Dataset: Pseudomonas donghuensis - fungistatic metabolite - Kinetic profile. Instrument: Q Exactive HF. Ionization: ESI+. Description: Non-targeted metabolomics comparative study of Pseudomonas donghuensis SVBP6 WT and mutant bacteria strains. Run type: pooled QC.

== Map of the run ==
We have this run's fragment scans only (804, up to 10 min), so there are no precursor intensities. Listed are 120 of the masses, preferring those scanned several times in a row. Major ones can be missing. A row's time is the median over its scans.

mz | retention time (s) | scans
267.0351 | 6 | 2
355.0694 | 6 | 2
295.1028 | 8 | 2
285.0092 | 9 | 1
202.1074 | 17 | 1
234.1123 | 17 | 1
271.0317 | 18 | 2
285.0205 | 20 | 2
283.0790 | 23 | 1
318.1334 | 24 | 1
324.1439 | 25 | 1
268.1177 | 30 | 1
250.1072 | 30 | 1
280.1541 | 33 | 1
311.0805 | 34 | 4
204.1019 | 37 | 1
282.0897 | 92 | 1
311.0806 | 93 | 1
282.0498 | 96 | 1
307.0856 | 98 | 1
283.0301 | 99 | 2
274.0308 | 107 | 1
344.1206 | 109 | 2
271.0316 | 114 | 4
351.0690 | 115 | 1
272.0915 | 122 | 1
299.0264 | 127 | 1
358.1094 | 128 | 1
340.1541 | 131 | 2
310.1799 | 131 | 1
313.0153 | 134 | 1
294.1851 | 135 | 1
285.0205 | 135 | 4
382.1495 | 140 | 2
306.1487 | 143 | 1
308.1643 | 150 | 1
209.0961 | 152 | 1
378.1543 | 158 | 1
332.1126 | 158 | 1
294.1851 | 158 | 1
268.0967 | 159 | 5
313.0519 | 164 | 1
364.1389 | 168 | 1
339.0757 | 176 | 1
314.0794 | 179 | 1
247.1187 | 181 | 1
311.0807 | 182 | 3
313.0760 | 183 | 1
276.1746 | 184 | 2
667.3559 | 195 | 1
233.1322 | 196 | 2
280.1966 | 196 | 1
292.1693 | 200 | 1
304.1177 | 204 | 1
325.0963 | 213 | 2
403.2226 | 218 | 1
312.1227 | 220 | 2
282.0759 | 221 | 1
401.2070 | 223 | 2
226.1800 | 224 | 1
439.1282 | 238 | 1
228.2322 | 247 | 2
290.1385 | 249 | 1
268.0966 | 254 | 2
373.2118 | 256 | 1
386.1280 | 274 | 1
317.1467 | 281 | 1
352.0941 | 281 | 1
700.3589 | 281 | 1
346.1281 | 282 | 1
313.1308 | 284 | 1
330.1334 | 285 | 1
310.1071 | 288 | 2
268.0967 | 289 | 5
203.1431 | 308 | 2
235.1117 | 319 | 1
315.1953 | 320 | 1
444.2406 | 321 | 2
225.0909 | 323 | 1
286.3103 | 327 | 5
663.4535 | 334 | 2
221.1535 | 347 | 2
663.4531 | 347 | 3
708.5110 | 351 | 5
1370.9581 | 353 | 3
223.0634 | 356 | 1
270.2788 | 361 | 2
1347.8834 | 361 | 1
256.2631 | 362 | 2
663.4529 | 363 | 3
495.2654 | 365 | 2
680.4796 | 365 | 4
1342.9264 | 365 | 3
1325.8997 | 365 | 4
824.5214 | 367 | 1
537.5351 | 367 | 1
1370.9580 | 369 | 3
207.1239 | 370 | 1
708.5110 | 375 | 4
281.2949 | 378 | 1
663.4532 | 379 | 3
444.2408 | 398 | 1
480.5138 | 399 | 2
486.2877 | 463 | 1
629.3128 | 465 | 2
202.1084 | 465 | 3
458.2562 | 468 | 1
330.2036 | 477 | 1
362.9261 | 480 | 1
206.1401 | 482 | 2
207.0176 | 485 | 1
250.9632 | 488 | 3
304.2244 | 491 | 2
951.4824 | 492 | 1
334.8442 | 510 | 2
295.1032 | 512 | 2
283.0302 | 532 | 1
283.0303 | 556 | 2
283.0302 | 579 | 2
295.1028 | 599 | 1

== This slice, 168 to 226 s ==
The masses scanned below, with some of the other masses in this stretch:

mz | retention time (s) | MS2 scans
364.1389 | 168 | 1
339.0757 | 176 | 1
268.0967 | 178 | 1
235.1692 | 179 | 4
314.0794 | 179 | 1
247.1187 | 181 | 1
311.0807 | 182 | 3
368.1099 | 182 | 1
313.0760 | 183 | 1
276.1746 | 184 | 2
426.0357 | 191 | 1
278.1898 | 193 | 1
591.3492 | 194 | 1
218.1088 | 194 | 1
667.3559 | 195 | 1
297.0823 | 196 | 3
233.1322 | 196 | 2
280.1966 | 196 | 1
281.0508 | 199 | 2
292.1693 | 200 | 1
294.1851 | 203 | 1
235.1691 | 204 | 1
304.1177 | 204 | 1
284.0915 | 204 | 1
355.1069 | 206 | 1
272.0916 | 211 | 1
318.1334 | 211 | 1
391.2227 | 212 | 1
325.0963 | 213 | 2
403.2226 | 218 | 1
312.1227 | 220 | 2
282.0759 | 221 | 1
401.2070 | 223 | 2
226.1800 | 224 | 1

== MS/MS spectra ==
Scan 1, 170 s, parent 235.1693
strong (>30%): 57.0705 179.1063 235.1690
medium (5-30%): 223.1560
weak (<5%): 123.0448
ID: [M+H]+ of C15H22O2, probably 3,5-Ditert-butyl-4-hydroxybenzaldehyde, CC(C)(C)c1cc(C=O)cc(C(C)(C)C)c1O.
Assigned peaks: 235.1690: C15H23O2+ precursor; 179.1063: C11H15O2+ from *c1cc(C=O)cc(C(C)(C)C)c1O; 123.0448: C7H7O2+; 57.0705: C4H9+ from *C(C)(C)C
Candidates for C15H22O2 [M+H]+, with the chance of each: 3,5-Ditert-butyl-4-hydroxybenzaldehyde, CC(C)(C)c1cc(C=O)cc(C(C)(C)C)c1O, p=0.88; 3,5-Di-tert-butylsalicylaldehyde, CC(C)(C)c1cc(C=O)c(O)c(C(C)(C)C)c1, p=0.06; none of these, p=0.06

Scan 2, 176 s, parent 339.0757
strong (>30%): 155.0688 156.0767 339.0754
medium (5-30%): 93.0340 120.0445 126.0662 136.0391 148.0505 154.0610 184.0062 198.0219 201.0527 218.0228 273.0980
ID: Tentatively COc1cc(NS(=O)(=O)c2ccc(NC=O)cc2)nc(OC)n1 or a related isomer (C13H14N4O5S, [M+H]+). Likely class: Benzene and substituted derivatives.
Assigned peaks: 339.0754: C13H15N4O5S+ precursor; 273.0980: C13H13N4O3+ (loss of H2O2S); 218.0228: C6H8N3O4S+; 201.0527: C10H7N3O2+•; 198.0219: C8H8NO3S+; 184.0062: C7H6NO3S+; 156.0767: C6H10N3O2+; 155.0688: C6H9N3O2+•; 154.0610: C6H8N3O2+; 148.0505: C7H6N3O+; 136.0391: C7H6NO2+; 126.0662: C5H8N3O+; 120.0445: C7H6NO+; 93.0340: C6H5O+
Candidates for C13H14N4O5S [M+H]+, with the chance of each: COc1cc(NS(=O)(=O)c2ccc(NC=O)cc2)nc(OC)n1, p=0.31; COc1cc(OC)nc(NS(=O)(=O)c2ccc(NC=O)cc2)n1 (in silico), p=0.06; none of these, p=0.63

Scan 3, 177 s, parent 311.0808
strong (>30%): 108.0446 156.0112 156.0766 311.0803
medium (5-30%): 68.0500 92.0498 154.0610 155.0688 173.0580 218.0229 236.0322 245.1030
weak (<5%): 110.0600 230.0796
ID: Neutral formula C12H14N4O4S ([M+H]+); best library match Sulfadimethoxine, SMILES COc1cc(NS(=O)(=O)c2ccc(N)cc2)nc(OC)n1. The spectrum does not separate it from Sulfadoxine (COc1ncnc(NS(=O)(=O)c2ccc(N)cc2)c1OC).
Assigned peaks: 311.0803: C12H15N4O4S+ precursor; 245.1030: C12H13N4O2+ (loss of H2O2S); 218.0229: C6H8N3O4S+ (loss of C6H7N); 156.0766: C6H10N3O2+; 156.0112: C6H6NO2S+; 154.0610: C6H8N3O2+; 110.0600: C6H8NO+; 108.0446: C6H6NO+; 92.0498: C6H6N+; 68.0500: C4H6N+

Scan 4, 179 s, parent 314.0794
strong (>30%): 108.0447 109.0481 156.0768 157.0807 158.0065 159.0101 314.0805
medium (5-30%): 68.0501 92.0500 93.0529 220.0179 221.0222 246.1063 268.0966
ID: Fragments with one fitting formula: 156.0768 C6H10N3O2+, 108.0447 C6H6NO+, 92.0500 C6H6N+, 68.0501 C4H6N+.

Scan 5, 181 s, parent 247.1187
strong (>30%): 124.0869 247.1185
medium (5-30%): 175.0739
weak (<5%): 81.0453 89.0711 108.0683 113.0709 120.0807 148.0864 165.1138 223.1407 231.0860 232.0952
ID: Formula only (level 4): ion C12H15N4O2+; adduct uncertain.
Assigned peaks: 247.1185: C12H15N4O2+ precursor; 175.0739: C9H9N3O+•; 148.0864: C8H10N3+ (loss of C4H5NO2); 124.0869: C6H10N3+; 113.0709: C5H9N2O+

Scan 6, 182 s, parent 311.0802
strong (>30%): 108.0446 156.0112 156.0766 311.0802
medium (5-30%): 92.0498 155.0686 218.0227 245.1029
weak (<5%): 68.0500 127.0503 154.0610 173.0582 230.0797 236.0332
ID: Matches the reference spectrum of Sulfadimethoxine. Formula C12H14N4O4S, ion [M+H]+, structure COc1cc(NS(=O)(=O)c2ccc(N)cc2)nc(OC)n1. The spectrum does not separate it from Sulfadoxine (COc1ncnc(NS(=O)(=O)c2ccc(N)cc2)c1OC).
Assigned peaks: 311.0802: C12H15N4O4S+ precursor; 245.1029: C12H13N4O2+ (loss of H2O2S); 218.0227: C6H8N3O4S+ (loss of C6H7N); 156.0766: C6H10N3O2+; 156.0112: C6H6NO2S+; 154.0610: C6H8N3O2+; 127.0503: C5H7N2O2+; 108.0446: C6H6NO+; 92.0498: C6H6N+; 68.0500: C4H6N+

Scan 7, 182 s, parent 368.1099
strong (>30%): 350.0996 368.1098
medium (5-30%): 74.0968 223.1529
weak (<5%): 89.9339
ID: Ion formula probably C18H19NNaO6+.
Assigned peaks: 368.1098: C18H19NNaO6+ precursor; 350.0996: C18H17NNaO5+ (loss of H2O); 74.0968: C4H12N+

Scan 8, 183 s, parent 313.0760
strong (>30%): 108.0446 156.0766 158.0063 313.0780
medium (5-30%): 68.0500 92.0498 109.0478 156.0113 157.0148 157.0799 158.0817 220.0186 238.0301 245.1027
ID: Fragments with one fitting formula: 156.0766 C6H10N3O2+, 108.0446 C6H6NO+, 92.0498 C6H6N+, 68.0500 C4H6N+. Candidate ion formulas, none certain: C9H14N4NaO7+ 0.35; C12H14FN4O3S+ 0.14.

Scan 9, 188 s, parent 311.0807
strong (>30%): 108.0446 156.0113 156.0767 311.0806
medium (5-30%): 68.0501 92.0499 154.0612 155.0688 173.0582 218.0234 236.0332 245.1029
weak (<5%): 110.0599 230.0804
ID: C12H14N4O4S, seen as [M+H]+. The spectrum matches Sulfadimethoxine, COc1cc(NS(=O)(=O)c2ccc(N)cc2)nc(OC)n1 (MSI level 2). Alternative with the same formula: Sulfadoxine (COc1ncnc(NS(=O)(=O)c2ccc(N)cc2)c1OC).
Assigned peaks: 311.0806: C12H15N4O4S+ precursor; 245.1029: C12H13N4O2+ (loss of H2O2S); 218.0234: C6H8N3O4S+ (loss of C6H7N); 156.0767: C6H10N3O2+; 156.0113: C6H6NO2S+; 154.0612: C6H8N3O2+; 110.0599: C6H8NO+; 108.0446: C6H6NO+; 92.0499: C6H6N+

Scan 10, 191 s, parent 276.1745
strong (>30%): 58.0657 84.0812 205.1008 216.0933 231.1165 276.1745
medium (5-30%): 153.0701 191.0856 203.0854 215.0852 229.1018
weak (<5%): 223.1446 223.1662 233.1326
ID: [M+H]+ of C20H21N; probably cyclobenzaprine, CN(C)CCC=C1c2ccccc2C=Cc2ccccc21 or a near isomer. Likely class: Dibenzocycloheptenes.
Assigned peaks: 276.1745: C20H22N+ precursor; 233.1326: C18H17+ (loss of C2H5N); 231.1165: C18H15+ (loss of C2H7N); 216.0933: C17H12+•; 205.1008: C16H13+ (loss of C4H9N); 203.0854: C16H11+ (loss of C4H11N); 191.0856: C15H11+ (loss of C5H11N); 153.0701: C12H9+; 84.0812: C5H10N+; 58.0657: C3H8N+
Candidates for C20H21N [M+H]+, with the chance of each: cyclobenzaprine, CN(C)CCC=C1c2ccccc2C=Cc2ccccc21, p=0.38; none of these, p=0.62

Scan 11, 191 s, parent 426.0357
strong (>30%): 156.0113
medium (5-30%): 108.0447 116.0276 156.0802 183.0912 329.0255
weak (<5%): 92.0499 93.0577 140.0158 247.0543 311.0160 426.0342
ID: Ion C15H16N5O4S3+, likely [M+H]+ of C15H15N5O4S3; structure open. Likely class: Benzene and substituted derivatives.
Assigned peaks: 426.0342: C15H16N5O4S3+ precursor; 329.0255: C10H11N5O4S2+•; 311.0160: C12H11N2O4S2+; 156.0802: C11H10N+; 156.0113: C6H6NO2S+; 116.0276: C3H6N3S+; 108.0447: C6H6NO+; 92.0499: C6H6N+
Candidates for C15H15N5O4S3 [M+H]+, with the chance of each: Cc1nnc(NS(=O)(=O)c2ccc(NS(=O)(=O)c3ccc(N)cc3)cc2)s1 (in silico), p=0.22; none of these, p=0.78

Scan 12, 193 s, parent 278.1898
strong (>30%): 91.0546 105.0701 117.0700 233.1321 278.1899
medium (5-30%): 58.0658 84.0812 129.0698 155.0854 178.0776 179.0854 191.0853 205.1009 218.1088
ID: Putatively Amitriptyline (C20H23N, [M+H]+): C(CC=C1c2ccccc2CCc2ccccc21)N(C)C. Belongs to Dibenzocycloheptenes.
Assigned peaks: 278.1899: C20H24N+ precursor; 233.1321: C18H17+ (loss of C2H7N); 218.1088: C17H14+•; 205.1009: C16H13+ from *C=C1c2ccccc2CCc2ccccc21; 191.0853: C15H11+ (loss of C5H13N); 179.0854: C14H11+ (loss of C6H13N); 155.0854: C12H11+; 129.0698: C10H9+; 117.0700: C9H9+; 105.0701: C8H9+; 91.0546: C7H7+ benzyl/tropylium; 84.0812: C5H10N+; 58.0658: C3H8N+ dimethyliminium

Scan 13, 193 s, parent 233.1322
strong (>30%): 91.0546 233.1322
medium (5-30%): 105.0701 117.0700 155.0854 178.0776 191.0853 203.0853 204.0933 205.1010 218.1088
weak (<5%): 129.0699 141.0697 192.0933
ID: The ion is C18H17+.
Assigned peaks: 233.1322: C18H17+ precursor; 218.1088: C17H14+•; 205.1010: C16H13+ (loss of C2H4); 204.0933: C16H12+•; 203.0853: C16H11+ (loss of C2H6); 191.0853: C15H11+ (loss of C3H6); 178.0776: C14H10+•; 155.0854: C12H11+ (loss of C6H6); 141.0697: C11H9+ (loss of C7H8); 129.0699: C10H9+; 117.0700: C9H9+; 105.0701: C8H9+; 91.0546: C7H7+

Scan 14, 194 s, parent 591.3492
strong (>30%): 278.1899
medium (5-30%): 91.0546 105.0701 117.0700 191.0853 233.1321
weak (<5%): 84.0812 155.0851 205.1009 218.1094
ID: Fragments with one fitting formula: 117.0700 C9H9+, 105.0701 C8H9+, 91.0546 C7H7+. Candidate ion formulas, none certain: C28H51N2O11+ 0.20.

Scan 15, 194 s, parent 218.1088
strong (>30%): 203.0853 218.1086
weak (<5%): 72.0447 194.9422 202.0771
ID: Candidate ion formulas, none certain: C12H13FN3+ 0.55. If right, neutral C12H12FN3, [M+H]+.

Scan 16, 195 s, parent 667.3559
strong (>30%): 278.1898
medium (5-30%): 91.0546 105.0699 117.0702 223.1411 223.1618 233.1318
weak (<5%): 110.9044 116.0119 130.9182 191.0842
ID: Fragments with one fitting formula: 117.0702 C9H9+, 105.0699 C8H9+, 91.0546 C7H7+.

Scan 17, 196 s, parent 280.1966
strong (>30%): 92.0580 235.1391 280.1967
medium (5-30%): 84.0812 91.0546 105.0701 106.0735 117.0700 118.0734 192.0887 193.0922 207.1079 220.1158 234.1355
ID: Precursor loses C2H7N to 235.1391.

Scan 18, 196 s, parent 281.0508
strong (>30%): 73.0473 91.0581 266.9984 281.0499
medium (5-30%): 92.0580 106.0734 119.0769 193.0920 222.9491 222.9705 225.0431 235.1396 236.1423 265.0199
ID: Reads as siloxane background ion.

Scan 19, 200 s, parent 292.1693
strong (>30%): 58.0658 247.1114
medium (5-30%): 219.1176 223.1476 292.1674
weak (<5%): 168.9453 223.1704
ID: Tentatively Cotriptyline, CN(C)CC(=O)C=C1c2ccccc2CCc2ccccc21 (C20H21NO, [M+H]+).
Assigned peaks: 292.1674: C20H22NO+ precursor; 247.1114: C18H15O+ (loss of C2H7N); 223.1476: C17H19+ (loss of C3H3NO); 219.1176: C17H15+ (loss of C3H7NO); 58.0658: C3H8N+
Candidates for C20H21NO [M+H]+, with the chance of each: Cotriptyline, CN(C)CC(=O)C=C1c2ccccc2CCc2ccccc21, p=0.52; 2-(2,5-diphenylfuran-3-yl)-N,N-dimethylethanamine, CN(C)CCc1cc(-c2ccccc2)oc1-c1ccccc1, p=0.24; none of these, p=0.24

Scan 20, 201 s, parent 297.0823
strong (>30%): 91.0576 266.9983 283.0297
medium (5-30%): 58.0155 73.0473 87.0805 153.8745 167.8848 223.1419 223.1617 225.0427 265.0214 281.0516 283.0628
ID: Likely iron adduct ion: FeC10H25O4S+.

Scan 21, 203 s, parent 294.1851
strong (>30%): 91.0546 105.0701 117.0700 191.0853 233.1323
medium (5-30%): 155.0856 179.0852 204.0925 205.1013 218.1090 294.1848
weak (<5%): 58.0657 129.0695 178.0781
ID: The ion is C20H24NO+. Likely class: Dibenzocycloheptenes.
Assigned peaks: 294.1848: C20H24NO+ precursor; 233.1323: C18H17+ (loss of C2H7NO); 218.1090: C17H14+•; 205.1013: C16H13+ (loss of C4H11NO); 191.0853: C15H11+; 179.0852: C14H11+; 155.0856: C12H11+; 129.0695: C10H9+; 117.0700: C9H9+; 105.0701: C8H9+; 91.0546: C7H7+

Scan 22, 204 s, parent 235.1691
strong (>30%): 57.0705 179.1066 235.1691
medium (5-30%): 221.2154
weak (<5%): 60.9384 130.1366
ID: Tentatively 3,5-Ditert-butyl-4-hydroxybenzaldehyde, CC(C)(C)c1cc(C=O)cc(C(C)(C)C)c1O or a related isomer (C15H22O2, [M+H]+).
Assigned peaks: 235.1691: C15H23O2+ precursor; 179.1066: C11H15O2+ (loss of C4H8); 57.0705: C4H9+
Candidates for C15H22O2 [M+H]+, with the chance of each: 3,5-Ditert-butyl-4-hydroxybenzaldehyde, CC(C)(C)c1cc(C=O)cc(C(C)(C)C)c1O, p=0.48; 3,5-Di-tert-butylsalicylaldehyde, CC(C)(C)c1cc(C=O)c(O)c(C(C)(C)C)c1, p=0.10; none of these, p=0.42

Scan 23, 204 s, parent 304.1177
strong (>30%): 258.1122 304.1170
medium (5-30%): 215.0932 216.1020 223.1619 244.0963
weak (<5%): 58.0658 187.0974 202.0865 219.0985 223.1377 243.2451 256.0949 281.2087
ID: Ion C16H18NO5+, likely [M+H]+ of C16H17NO5; structure open.
Assigned peaks: 304.1170: C16H18NO5+ precursor; 258.1122: C15H16NO3+ (loss of CH2O2); 244.0963: C14H14NO3+ (loss of C2H4O2); 216.1020: C13H14NO2+ (loss of C3H4O3); 215.0932: C13H13NO2+•

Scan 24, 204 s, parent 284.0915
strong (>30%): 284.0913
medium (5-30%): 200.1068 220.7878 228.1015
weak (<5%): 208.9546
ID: Ion formula probably C16H14NO4+.
Assigned peaks: 284.0913: C16H14NO4+ precursor; 228.1015: C14H14NO2+ (loss of C2O2); 200.1068: C13H14NO+ (loss of C3O3)

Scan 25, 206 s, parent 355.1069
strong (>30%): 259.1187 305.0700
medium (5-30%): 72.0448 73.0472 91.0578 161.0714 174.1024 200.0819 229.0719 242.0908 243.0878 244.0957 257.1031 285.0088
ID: Ion C14H19N4O5S+, likely [M+H]+ of C14H18N4O5S; structure open.
Assigned peaks: 305.0700: C13H13N4O3S+; 259.1187: C13H15N4O2+ (loss of CH4O3S); 257.1031: C13H13N4O2+; 244.0957: C12H12N4O2+•; 243.0878: C12H11N4O2+; 229.0719: C11H9N4O2+; 200.0819: C11H10N3O+; 174.1024: C10H12N3+; 161.0714: C9H9N2O+; 91.0578: C4H11S+; 72.0448: C3H6NO+

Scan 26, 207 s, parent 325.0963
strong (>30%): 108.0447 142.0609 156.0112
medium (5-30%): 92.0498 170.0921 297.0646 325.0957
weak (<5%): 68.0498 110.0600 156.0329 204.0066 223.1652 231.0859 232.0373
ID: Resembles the [M+H]+ spectrum of sulfacytine (CCn1ccc(NS(=O)(=O)c2ccc(N)cc2)nc1=O, m/z 295.0859); the precursor differs by +CH2O. So [M+H]+ of C13H16N4O4S. The scaffold is a hypothesis.
Assigned peaks: 325.0957: C13H17N4O4S+ precursor; 170.0921: C7H12N3O2+; 156.0112: C6H6NO2S+; 142.0609: C5H8N3O2+; 110.0600: C6H8NO+; 108.0447: C6H6NO+; 92.0498: C6H6N+; 68.0498: C4H6N+

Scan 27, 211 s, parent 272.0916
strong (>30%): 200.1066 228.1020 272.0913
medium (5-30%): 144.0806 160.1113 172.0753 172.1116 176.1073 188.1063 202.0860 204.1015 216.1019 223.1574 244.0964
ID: The ion is C15H14NO4+.
Assigned peaks: 272.0913: C15H14NO4+ precursor; 244.0964: C14H14NO3+ (loss of CO); 228.1020: C14H14NO2+ (loss of CO2); 216.1019: C13H14NO2+ (loss of C2O2); 202.0860: C12H12NO2+ (loss of C3H2O2); 200.1066: C13H14NO+ (loss of C2O3); 188.1063: C12H14NO+ (loss of C3O3); 172.1116: C12H14N+ (loss of C3O4); 172.0753: C11H10NO+; 144.0806: C10H10N+

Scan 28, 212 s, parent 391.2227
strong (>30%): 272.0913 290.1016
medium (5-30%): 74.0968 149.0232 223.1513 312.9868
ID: Fragments with one fitting formula: 74.0968 C4H12N+. Candidate ion formulas, none certain: C21H31N2O5+ 0.17.

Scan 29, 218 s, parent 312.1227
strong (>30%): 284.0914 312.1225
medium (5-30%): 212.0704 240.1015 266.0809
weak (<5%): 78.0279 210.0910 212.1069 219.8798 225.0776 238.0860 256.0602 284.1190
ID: The ion is C18H18NO4+.
Assigned peaks: 312.1225: C18H18NO4+ precursor; 284.0914: C16H14NO4+ (loss of C2H4); 266.0809: C16H12NO3+ (loss of C2H6O); 240.1015: C15H14NO2+ (loss of C3H4O2); 212.0704: C13H10NO2+

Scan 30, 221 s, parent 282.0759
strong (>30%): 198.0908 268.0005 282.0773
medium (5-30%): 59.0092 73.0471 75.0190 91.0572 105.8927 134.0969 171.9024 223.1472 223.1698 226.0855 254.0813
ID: Ion formula probably C16H12NO4+.
Assigned peaks: 282.0773: C16H12NO4+ precursor; 254.0813: C15H12NO3+ (loss of CO); 226.0855: C14H12NO2+ (loss of C2O2); 198.0908: C13H12NO+ (loss of C3O3)
Candidates, with the chance of each: Oc1cc2c3c(c1O)c1cc4c(cc1c[n+]3CC2)OCO4 as [M]+, p=0.05; 4-(2-oxo-1-pyridinyl)chromene-2,2-dicarbaldehyde, O=CC1(C=O)C=C(n2ccccc2=O)c2ccccc2O1 as [M+H]+, p=0.03; 4-(1,3-benzodioxol-5-yl)-1-phenylazetidine-2,3-dione, O=C1C(=O)N(c2ccccc2)C1c1ccc2c(c1)OCO2 as [M+H]+, p=0.03; none of these, p=0.89

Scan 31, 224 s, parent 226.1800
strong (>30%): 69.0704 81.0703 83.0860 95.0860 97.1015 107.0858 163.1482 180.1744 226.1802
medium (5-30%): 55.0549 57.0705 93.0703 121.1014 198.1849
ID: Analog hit: FA 13:1;O2 | [M+H-H2O]+ | delta -0.9840 | +HN -O. Ion formula C13H24NO2+. Reads as O replaced by NH (such as acid to amide). The scaffold is a hypothesis.
Assigned peaks: 226.1802: C13H24NO2+ precursor; 180.1744: C12H22N+ (loss of CH2O2); 163.1482: C12H19+ (loss of CH5NO2); 121.1014: C9H13+; 107.0858: C8H11+; 97.1015: C7H13+; 95.0860: C7H11+; 93.0703: C7H9+; 83.0860: C6H11+; 81.0703: C6H9+; 69.0704: C5H9+; 57.0705: C4H9+; 55.0549: C4H7+

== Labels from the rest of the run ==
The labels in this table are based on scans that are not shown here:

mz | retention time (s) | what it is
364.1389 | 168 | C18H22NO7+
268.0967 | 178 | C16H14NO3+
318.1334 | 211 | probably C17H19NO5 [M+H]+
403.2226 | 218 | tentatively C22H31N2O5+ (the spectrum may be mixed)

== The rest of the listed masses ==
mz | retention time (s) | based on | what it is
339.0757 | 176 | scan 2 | tentatively COc1cc(NS(=O)(=O)c2ccc(NC=O)cc2)nc(OC)n1 or an isomer, C13H14N4O5S [M+H]+
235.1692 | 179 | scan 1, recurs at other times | likely 3,5-Ditert-butyl-4-hydroxybenzaldehyde, C15H22O2 [M+H]+, usually a lab contaminant (perhaps background, or a peak's tail)
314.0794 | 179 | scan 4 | unlabelled
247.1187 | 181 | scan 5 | C12H15N4O2+
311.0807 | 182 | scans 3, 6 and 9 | putatively Sulfadimethoxine or an isomer, C12H14N4O4S [M+H]+, often an added standard
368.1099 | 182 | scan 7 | tentatively C18H19NNaO6+
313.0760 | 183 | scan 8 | unlabelled
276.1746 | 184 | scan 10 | likely cyclobenzaprine or an isomer, C20H21N [M+H]+
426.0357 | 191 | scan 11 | probably C15H15N5O4S3 [M+H]+
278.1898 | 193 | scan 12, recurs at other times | putatively Amitriptyline, C20H23N [M+H]+ (perhaps background, or a peak's tail)
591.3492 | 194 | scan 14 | unlabelled
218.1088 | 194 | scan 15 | unlabelled
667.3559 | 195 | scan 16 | unlabelled
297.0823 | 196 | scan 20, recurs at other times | probably an iron adduct ion (perhaps background, or a peak's tail)
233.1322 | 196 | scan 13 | C18H17+
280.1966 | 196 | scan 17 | unlabelled
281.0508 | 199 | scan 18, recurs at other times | probably a siloxane background ion (perhaps background, or a peak's tail)
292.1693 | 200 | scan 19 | tentatively Cotriptyline, C20H21NO [M+H]+
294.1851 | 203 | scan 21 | C20H24NO+
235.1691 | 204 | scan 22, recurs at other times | tentatively 3,5-Ditert-butyl-4-hydroxybenzaldehyde or an isomer, C15H22O2 [M+H]+, usually a lab contaminant (perhaps background, or a peak's tail)
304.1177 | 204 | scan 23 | probably C16H17NO5 [M+H]+
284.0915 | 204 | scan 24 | tentatively C16H14NO4+
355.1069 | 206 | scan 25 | probably C14H18N4O5S [M+H]+
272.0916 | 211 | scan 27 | C15H14NO4+
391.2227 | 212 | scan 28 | unlabelled
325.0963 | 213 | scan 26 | probably C13H16N4O4S [M+H]+
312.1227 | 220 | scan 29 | C18H18NO4+
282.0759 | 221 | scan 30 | tentatively C16H12NO4+
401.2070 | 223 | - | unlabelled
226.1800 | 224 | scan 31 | C13H24NO2+